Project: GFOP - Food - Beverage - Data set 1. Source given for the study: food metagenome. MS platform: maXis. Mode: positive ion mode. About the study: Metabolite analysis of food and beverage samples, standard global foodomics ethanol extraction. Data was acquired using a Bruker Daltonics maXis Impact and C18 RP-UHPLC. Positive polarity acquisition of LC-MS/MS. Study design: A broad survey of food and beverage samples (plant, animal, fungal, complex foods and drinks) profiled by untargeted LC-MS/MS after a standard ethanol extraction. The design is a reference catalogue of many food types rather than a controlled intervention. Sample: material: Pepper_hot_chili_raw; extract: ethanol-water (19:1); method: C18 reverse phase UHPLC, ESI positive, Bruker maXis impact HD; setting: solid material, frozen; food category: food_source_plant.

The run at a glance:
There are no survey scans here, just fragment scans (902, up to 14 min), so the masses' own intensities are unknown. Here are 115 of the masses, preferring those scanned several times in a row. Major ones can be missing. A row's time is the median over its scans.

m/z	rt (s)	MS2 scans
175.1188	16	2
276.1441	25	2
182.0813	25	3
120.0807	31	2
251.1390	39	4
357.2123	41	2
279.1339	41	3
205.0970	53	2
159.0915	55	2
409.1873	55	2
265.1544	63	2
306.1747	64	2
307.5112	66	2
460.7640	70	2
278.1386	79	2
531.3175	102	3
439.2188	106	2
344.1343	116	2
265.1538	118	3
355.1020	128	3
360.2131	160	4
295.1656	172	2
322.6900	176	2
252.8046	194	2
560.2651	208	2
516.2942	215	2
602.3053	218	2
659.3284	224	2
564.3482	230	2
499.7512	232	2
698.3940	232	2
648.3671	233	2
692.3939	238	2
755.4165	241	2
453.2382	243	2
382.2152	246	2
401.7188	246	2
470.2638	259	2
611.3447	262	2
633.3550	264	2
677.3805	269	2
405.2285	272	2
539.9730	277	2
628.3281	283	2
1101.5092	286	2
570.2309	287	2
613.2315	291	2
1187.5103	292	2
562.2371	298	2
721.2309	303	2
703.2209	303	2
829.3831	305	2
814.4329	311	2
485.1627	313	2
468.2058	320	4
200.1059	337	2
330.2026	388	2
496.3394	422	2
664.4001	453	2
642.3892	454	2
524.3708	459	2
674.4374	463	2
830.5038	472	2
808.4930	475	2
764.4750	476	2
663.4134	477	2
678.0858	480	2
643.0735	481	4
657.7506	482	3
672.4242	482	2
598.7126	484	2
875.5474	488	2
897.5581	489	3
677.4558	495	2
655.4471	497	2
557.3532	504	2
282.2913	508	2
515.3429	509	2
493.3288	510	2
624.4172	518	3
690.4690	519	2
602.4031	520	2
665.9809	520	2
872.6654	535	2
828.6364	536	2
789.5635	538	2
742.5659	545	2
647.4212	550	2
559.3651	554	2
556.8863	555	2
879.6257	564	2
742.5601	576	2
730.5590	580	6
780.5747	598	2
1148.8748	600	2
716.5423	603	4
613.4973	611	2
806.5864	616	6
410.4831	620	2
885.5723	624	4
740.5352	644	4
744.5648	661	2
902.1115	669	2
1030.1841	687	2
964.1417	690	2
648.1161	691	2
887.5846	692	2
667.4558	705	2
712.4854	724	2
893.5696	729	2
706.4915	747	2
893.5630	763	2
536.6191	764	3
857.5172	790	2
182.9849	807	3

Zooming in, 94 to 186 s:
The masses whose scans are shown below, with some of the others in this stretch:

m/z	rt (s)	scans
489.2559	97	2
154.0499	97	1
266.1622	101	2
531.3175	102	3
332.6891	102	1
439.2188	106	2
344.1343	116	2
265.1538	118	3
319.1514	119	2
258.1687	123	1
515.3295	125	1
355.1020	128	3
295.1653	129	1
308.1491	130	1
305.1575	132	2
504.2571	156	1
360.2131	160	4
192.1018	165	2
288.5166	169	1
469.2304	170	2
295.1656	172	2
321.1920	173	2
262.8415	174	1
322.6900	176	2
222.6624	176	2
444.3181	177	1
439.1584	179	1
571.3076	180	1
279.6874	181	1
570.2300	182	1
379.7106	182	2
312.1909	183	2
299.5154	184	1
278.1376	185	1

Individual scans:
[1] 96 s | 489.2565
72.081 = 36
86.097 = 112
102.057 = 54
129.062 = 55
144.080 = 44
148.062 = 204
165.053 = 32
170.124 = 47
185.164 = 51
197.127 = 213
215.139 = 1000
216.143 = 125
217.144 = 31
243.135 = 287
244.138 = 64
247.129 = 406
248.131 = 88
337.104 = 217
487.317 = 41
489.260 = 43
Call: Likely formula C21H36N4O9 ([M+H]+, ion C21H37N4O9+). Likely class: Polypeptides.
Peak assignments: 489.260 C21H37N4O9+ precursor; 247.129 C10H19N2O5+; 243.135 C14H17N3O+•; 215.139 C10H19N2O3+; 197.127 C10H17N2O2+; 185.164 C10H21N2O+; 148.062 C8H8N2O+•; 144.080 C10H10N+; 86.097 C5H12N+

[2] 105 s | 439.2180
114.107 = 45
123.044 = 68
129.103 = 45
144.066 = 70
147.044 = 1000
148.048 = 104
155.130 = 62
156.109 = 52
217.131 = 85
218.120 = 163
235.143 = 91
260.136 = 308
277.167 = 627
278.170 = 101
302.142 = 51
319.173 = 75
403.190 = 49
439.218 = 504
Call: Likely formula C20H30N4O7 ([M+H]+, ion C20H31N4O7+). Likely class: Cinnamic acids and derivatives.
Candidates for C20H30N4O7 [M+H]+, with the chance of each: N=C(NCCCCNC(=O)C=Cc1ccc(O)cc1)NC1OC(CO)C(O)C(O)C1O (in silico) 15%; not listed 85%
Peak assignments: 439.218 C20H31N4O7+ precursor; 235.143 C13H19N2O2+; 155.130 C7H15N4+; 147.044 C9H7O2+; 144.066 C6H10NO3+; 129.103 C6H13N2O+; 123.044 C7H7O2+

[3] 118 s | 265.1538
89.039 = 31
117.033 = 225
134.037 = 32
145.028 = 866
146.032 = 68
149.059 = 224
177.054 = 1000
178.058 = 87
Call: Level 2: Feruloylputrescine | C14H20N2O3 | [M+H]+ | COc1cc(C=CC(=O)NCCCCN)ccc1O.
Peak assignments: 177.054 C10H9O3+ feruloyl acylium; 149.059 C9H9O2+; 145.028 C9H5O2+; 117.033 C8H5O+; 89.039 C7H5+

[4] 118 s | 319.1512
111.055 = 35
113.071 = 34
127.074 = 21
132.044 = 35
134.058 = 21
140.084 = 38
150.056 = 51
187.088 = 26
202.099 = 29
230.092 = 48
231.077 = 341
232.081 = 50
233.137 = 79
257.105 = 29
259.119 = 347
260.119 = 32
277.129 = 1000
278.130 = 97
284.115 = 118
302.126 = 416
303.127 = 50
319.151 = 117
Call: Best ion formula, uncertain: C14H19N6O3+. This scan alone may not settle the call.
Peak assignments: 319.151 C14H19N6O3+ precursor; 302.126 C14H16N5O3+ (NH3 lost); 284.115 C14H14N5O2+ (H2O + NH3 lost); 277.129 C13H17N4O3+ (CH2N2 lost); 259.119 C13H15N4O2+ (CH4N2O lost); 231.077 C12H11N2O3+ (C2H8N4 lost); 230.092 C12H12N3O2+ (C2H7N3O lost); 150.056 C8H8NO2+

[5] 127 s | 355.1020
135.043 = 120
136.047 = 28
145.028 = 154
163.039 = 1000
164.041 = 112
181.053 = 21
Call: Likely Chlorogenic Acid, O=C(C=Cc1ccc(O)c(O)c1)OC1CC(O)(C(=O)O)CC(O)C1O (C16H18O9, [M+H]+).
Candidates for C16H18O9 [M+H]+, with the chance of each: Chlorogenic Acid, O=C(C=Cc1ccc(O)c(O)c1)OC1CC(O)(C(=O)O)CC(O)C1O 87%; Cryptochlorogenic acid, O=C(C=Cc1ccc(O)c(O)c1)OC1C(O)CC(O)(C(=O)O)CC1O 4%; not listed 9%
Peak assignments: 163.039 C9H7O3+ caffeoyl acylium; 145.028 C9H5O2+; 135.043 C8H7O2+

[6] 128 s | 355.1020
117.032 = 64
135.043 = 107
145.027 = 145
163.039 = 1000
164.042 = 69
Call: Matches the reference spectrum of Chlorogenic Acid. Formula C16H18O9, ion [M+H]+, structure O=C(C=Cc1ccc(O)c(O)c1)OC1CC(O)(C(=O)O)CC(O)C1O. Ambiguous: Cryptochlorogenic acid (O=C(C=Cc1ccc(O)c(O)c1)OC1C(O)CC(O)(C(=O)O)CC1O) fits too.
Peak assignments: 163.039 C9H7O3+; 145.027 C9H5O2+; 135.043 C8H7O2+

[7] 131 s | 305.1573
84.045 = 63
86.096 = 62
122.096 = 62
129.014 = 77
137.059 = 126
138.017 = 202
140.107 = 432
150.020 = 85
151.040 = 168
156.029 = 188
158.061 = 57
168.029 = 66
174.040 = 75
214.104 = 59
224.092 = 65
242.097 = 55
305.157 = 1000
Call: By mass alone: 122.096 C8H12N+, 86.096 C5H12N+, 84.045 C4H6NO+. No formula scored well. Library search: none.

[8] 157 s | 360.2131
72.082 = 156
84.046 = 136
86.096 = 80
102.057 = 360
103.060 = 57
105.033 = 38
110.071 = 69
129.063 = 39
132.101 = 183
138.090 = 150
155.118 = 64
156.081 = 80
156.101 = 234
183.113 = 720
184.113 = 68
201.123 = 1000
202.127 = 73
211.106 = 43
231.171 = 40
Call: [M+H]+ of C16H29N3O6; a weak lead is Glu-Val-Leu, CC(C)CC(NC(=O)C(NC(=O)C(N)CCC(=O)O)C(C)C)C(=O)O or something close to it.
Candidates for C16H29N3O6 [M+H]+, with the chance of each: Glu-Val-Leu, CC(C)CC(NC(=O)C(NC(=O)C(N)CCC(=O)O)C(C)C)C(=O)O 32%; Glu-Val-Ile, CCC(C)C(NC(=O)C(NC(=O)C(N)CCC(=O)O)C(C)C)C(=O)O 11%; not listed 57%
Peak assignments: 201.123 C9H17N2O3+; 184.113 C13H14N+; 183.113 C9H15N2O2+; 156.101 C8H14NO2+; 156.081 C11H10N+; 155.118 C8H15N2O+; 132.101 C6H14NO2+; 110.071 C5H8N3+; 86.096 C5H12N+

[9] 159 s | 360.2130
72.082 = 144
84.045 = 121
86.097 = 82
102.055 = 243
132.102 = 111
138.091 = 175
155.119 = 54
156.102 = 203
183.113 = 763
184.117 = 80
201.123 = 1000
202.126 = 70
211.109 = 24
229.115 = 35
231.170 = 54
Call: [M+H]+ of C16H29N3O6; a weak lead is Glu-Val-Leu, CC(C)CC(NC(=O)C(NC(=O)C(N)CCC(=O)O)C(C)C)C(=O)O or something close to it.
Candidates for C16H29N3O6 [M+H]+, with the chance of each: Glu-Val-Leu, CC(C)CC(NC(=O)C(NC(=O)C(N)CCC(=O)O)C(C)C)C(=O)O 32%; Glu-Val-Ile, CCC(C)C(NC(=O)C(NC(=O)C(N)CCC(=O)O)C(C)C)C(=O)O 11%; not listed 57%
Peak assignments: 231.170 C11H23N2O3+; 201.123 C9H17N2O3+; 183.113 C9H15N2O2+; 156.102 C8H14NO2+; 138.091 C8H12NO+; 132.102 C6H14NO2+; 102.055 C4H8NO2+; 86.097 C5H12N+; 84.045 C4H6NO+; 72.082 C4H10N+

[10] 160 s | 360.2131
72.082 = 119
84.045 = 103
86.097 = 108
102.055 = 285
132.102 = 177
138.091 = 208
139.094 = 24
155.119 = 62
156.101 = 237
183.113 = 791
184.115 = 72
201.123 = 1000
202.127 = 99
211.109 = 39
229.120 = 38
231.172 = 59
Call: [M+H]+ of C16H29N3O6; a weak lead is Glu-Val-Leu, CC(C)CC(NC(=O)C(NC(=O)C(N)CCC(=O)O)C(C)C)C(=O)O or something close to it.
Candidates for C16H29N3O6 [M+H]+, with the chance of each: Glu-Val-Leu, CC(C)CC(NC(=O)C(NC(=O)C(N)CCC(=O)O)C(C)C)C(=O)O 32%; Glu-Val-Ile, CCC(C)C(NC(=O)C(NC(=O)C(N)CCC(=O)O)C(C)C)C(=O)O 11%; not listed 57%
Peak assignments: 201.123 C9H17N2O3+; 183.113 C9H15N2O2+; 156.101 C8H14NO2+; 138.091 C8H12NO+; 132.102 C6H14NO2+; 102.055 C4H8NO2+; 86.097 C5H12N+; 72.082 C4H10N+

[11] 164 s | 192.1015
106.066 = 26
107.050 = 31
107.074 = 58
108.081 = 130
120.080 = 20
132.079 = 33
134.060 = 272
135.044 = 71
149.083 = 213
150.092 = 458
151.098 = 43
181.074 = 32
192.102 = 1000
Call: The ion is C11H14NO2+.
Peak assignments: 192.102 C11H14NO2+ precursor; 150.092 C9H12NO+ (C2H2O lost); 149.083 C9H11NO+•; 135.044 C8H7O2+ (C3H7N lost); 134.060 C8H8NO+ (C3H6O lost); 120.080 C8H10N+ (C3H4O2 lost); 108.081 C7H10N+ (C4H4O2 lost); 107.074 C7H9N+•; 107.050 C7H7O+ (C4H7NO lost); 106.066 C7H8N+ (C4H6O2 lost)

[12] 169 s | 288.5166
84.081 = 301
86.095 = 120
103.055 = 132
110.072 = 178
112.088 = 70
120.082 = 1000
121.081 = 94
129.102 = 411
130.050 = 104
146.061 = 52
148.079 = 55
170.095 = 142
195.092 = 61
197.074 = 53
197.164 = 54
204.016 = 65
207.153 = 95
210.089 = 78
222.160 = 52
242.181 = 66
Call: By mass alone: 84.081 C5H10N+. No formula scored well. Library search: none.

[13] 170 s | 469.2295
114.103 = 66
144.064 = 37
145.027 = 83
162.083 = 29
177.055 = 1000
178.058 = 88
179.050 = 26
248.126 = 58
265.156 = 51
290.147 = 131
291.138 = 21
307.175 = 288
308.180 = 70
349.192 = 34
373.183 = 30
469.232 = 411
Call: Likely formula C21H32N4O8 ([M+H]+, ion C21H33N4O8+).
Peak assignments: 469.232 C21H33N4O8+ precursor; 177.055 C10H9O3+; 114.103 C5H12N3+

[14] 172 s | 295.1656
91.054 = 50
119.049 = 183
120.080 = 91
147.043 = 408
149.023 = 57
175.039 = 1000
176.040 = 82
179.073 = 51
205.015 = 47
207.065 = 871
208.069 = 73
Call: The ion is C15H23N2O4+.
Peak assignments: 207.065 C11H11O4+ (C4H12N2 lost); 149.023 C8H5O3+; 147.043 C9H7O2+; 120.080 C8H10N+; 119.049 C8H7O+; 91.054 C7H7+

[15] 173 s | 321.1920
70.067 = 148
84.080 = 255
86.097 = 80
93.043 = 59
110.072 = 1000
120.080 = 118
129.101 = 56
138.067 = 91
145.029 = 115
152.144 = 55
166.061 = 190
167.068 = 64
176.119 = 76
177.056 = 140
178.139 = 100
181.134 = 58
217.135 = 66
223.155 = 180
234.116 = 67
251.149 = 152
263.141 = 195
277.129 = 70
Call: Likely formula C16H24N4O3 ([M+H]+, ion C16H25N4O3+). This scan alone may not settle the call.
Candidates for C16H24N4O3 [M+H]+, with the chance of each: CN=C(N)NCCCCNC(=O)C=Cc1ccc(O)c(OC)c1 (in silico) 16%; not listed 84%
Peak assignments: 277.129 C13H17N4O3+ (C3H8 lost); 251.149 C12H19N4O2+ (C4H6O lost); 223.155 C11H19N4O+ (C5H6O2 lost); 181.134 C10H17N2O+; 176.119 C10H14N3+; 166.061 C7H8N3O2+; 152.144 C10H18N+; 145.029 C9H5O2+; 129.101 C6H13N2O+; 120.080 C8H10N+; 110.072 C5H8N3+; 86.097 C5H12N+; 84.080 C5H10N+

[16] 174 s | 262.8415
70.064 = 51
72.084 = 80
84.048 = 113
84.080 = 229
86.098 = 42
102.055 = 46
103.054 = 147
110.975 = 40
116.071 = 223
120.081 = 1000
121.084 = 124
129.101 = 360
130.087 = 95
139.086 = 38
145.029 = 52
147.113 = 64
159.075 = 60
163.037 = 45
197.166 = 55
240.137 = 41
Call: No formula scored well. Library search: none.

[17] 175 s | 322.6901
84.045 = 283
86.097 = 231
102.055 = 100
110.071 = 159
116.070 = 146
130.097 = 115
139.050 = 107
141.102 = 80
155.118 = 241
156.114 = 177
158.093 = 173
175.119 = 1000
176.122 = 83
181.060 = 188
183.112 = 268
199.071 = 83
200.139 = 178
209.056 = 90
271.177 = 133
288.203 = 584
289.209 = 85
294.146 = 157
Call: By mass alone: 116.070 C5H10NO2+, 102.055 C4H8NO2+, 86.097 C5H12N+, 84.045 C4H6NO+. No formula scored well. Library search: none.

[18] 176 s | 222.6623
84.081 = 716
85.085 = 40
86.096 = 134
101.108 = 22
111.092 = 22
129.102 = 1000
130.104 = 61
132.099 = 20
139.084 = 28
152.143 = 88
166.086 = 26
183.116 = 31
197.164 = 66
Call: No formula scored well. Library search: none.

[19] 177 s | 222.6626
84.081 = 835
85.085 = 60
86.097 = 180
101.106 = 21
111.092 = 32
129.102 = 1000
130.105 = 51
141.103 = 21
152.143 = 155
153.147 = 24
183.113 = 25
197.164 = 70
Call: No formula scored well. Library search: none.

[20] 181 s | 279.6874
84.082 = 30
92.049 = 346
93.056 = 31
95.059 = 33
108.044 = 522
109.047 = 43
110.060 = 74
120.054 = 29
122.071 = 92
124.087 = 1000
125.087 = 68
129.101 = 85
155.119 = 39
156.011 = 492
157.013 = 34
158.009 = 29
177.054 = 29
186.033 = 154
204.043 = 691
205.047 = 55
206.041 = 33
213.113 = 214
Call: No formula scored well. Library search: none.

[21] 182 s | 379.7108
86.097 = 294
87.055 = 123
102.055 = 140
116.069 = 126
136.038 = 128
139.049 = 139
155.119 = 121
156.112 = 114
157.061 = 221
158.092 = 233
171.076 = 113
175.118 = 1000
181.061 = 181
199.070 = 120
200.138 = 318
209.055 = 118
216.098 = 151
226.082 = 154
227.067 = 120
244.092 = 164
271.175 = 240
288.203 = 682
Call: By mass alone: 158.092 C6H12N3O2+, 156.112 C7H14N3O+, 155.119 C8H15N2O+, 139.049 C6H7N2O2+, 116.069 C5H10NO2+, 102.055 C4H8NO2+, 87.055 C3H7N2O+, 86.097 C5H12N+. No formula scored well. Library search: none.

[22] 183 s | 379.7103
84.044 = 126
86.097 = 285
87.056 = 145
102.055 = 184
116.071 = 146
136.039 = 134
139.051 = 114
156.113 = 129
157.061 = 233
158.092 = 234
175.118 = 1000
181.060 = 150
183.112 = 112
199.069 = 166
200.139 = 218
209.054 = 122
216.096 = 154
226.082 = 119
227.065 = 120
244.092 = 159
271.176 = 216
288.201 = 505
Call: By mass alone: 116.071 C5H10NO2+, 102.055 C4H8NO2+, 87.056 C3H7N2O+, 86.097 C5H12N+, 84.044 C4H6NO+. No formula scored well. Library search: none.

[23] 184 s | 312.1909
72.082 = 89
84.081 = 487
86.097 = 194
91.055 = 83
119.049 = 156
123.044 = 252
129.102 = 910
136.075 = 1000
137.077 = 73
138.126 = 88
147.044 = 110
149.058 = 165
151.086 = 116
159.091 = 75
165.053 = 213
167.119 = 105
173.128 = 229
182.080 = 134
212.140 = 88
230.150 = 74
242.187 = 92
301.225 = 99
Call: By mass alone: 167.119 C9H15N2O+, 91.055 C7H7+, 86.097 C5H12N+, 84.081 C5H10N+. Tentative formulas, best first: C15H26N3O4+, score 0.50. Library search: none.

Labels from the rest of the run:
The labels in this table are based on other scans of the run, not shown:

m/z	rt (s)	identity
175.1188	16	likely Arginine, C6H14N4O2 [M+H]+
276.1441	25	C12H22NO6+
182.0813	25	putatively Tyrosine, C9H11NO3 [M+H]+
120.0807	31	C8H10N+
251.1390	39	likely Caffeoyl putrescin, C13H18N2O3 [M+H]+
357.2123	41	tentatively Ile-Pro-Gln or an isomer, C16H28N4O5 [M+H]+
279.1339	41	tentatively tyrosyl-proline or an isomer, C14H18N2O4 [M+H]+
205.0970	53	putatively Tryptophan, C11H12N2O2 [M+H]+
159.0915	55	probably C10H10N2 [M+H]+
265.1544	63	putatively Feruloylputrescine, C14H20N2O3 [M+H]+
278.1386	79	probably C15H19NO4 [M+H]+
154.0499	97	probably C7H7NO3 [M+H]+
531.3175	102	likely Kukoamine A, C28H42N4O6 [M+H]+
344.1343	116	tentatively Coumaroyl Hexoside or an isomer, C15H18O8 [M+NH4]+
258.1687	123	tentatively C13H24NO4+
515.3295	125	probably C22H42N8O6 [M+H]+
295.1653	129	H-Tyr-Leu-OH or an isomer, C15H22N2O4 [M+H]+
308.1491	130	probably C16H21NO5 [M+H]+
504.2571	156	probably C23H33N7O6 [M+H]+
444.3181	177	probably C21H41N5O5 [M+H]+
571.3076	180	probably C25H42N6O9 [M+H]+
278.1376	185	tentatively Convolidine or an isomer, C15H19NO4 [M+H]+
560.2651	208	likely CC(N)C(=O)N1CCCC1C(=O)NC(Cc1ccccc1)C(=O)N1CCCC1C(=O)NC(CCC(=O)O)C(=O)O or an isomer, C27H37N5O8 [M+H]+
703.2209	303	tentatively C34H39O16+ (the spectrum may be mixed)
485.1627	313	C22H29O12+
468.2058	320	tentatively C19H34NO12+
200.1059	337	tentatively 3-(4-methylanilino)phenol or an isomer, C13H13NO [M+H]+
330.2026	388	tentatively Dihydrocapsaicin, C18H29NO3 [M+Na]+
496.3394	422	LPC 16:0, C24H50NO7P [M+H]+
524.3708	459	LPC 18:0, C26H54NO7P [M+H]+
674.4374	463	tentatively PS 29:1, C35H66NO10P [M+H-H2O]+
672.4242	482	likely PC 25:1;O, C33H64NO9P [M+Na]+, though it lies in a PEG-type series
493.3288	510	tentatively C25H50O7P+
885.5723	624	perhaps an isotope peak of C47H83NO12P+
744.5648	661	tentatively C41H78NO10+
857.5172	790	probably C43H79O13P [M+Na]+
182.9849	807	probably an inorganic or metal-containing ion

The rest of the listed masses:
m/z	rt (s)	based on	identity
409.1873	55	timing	probably [2M+H]+ of the molecule that gives 205.0970 (putatively Tryptophan)
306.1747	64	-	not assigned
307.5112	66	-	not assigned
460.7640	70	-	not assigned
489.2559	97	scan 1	probably C21H36N4O9 [M+H]+
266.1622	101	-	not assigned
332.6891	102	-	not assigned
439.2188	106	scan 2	probably C20H30N4O7 [M+H]+
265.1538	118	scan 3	putatively Feruloylputrescine, C14H20N2O3 [M+H]+
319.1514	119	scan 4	tentatively C14H19N6O3+
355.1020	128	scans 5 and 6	likely Chlorogenic Acid, C16H18O9 [M+H]+
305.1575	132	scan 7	not assigned
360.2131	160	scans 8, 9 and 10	tentatively Glu-Val-Leu or an isomer, C16H29N3O6 [M+H]+
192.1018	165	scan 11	C11H14NO2+
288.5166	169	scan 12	not assigned
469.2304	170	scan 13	probably C21H32N4O8 [M+H]+
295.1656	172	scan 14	C15H23N2O4+
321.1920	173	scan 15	probably C16H24N4O3 [M+H]+
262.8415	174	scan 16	not assigned
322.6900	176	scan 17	not assigned
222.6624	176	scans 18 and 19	not assigned
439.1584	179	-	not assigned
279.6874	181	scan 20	not assigned
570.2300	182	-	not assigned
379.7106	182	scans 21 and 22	not assigned
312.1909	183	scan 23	not assigned
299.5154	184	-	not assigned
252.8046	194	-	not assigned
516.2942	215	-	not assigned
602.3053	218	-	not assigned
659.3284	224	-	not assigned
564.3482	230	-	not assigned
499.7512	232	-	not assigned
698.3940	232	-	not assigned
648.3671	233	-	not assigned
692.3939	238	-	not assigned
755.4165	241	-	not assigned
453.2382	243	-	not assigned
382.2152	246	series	likely an ethoxylated polymer, in a series with steps of C2H4O
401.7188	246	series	likely an ethoxylated polymer, in a series with steps of C2H4O
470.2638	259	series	likely an ethoxylated polymer, in a series with steps of C2H4O
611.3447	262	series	likely an ethoxylated polymer, in a series with steps of C2H4O
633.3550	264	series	likely an ethoxylated polymer, in a series with steps of C2H4O
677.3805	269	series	likely an ethoxylated polymer, in a series with steps of C2H4O
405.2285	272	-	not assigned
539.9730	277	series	likely an ethoxylated polymer, in a series with steps of C2H4O
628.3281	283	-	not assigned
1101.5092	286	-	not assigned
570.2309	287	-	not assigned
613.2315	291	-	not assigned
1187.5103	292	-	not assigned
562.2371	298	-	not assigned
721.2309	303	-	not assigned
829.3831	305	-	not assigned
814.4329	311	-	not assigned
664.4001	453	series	likely an ethoxylated polymer, in a series with steps of C2H4O
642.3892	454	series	likely an ethoxylated polymer, in a series with steps of C2H4O
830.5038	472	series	likely an ethoxylated polymer, in a series with steps of C2H4O
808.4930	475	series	likely an ethoxylated polymer, in a series with steps of C2H4O
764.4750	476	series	likely an ethoxylated polymer, in a series with steps of C2H4O
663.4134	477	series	likely an ethoxylated polymer, in a series with steps of C2H4O
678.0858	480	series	likely an ethoxylated polymer, in a series with steps of C2H4O
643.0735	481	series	likely an ethoxylated polymer, in a series with steps of C2H4O
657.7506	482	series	likely an ethoxylated polymer, in a series with steps of C2H4O
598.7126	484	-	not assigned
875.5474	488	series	likely an ethoxylated polymer, in a series with steps of C2H4O
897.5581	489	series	likely an ethoxylated polymer, in a series with steps of C2H4O
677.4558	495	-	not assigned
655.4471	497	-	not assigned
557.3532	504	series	likely an ethoxylated polymer, in a series with steps of C2H4O
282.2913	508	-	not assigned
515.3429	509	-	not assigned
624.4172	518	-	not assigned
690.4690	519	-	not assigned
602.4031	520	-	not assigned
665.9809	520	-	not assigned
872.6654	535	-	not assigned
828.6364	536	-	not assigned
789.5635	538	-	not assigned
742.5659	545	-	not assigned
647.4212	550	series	likely an ethoxylated polymer, in a series with steps of C2H4O
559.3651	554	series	likely an ethoxylated polymer, in a series with steps of C2H4O
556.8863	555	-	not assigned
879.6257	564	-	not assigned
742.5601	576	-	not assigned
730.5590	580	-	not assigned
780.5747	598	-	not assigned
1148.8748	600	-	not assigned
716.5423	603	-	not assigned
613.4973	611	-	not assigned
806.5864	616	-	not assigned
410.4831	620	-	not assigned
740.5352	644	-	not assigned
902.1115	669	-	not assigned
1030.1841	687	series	likely an ethoxylated polymer, in a series with steps of C2H4O
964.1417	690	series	likely an ethoxylated polymer, in a series with steps of C2H4O
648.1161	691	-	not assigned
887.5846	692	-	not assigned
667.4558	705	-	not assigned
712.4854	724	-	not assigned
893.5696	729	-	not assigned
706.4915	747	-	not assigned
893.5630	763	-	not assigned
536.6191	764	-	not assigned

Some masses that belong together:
- At 53 s, 2 masses probably come from one molecule, putatively Tryptophan (C11H12N2O2): 205.0970 [M+H]+ and 409.1873 [2M+H]+.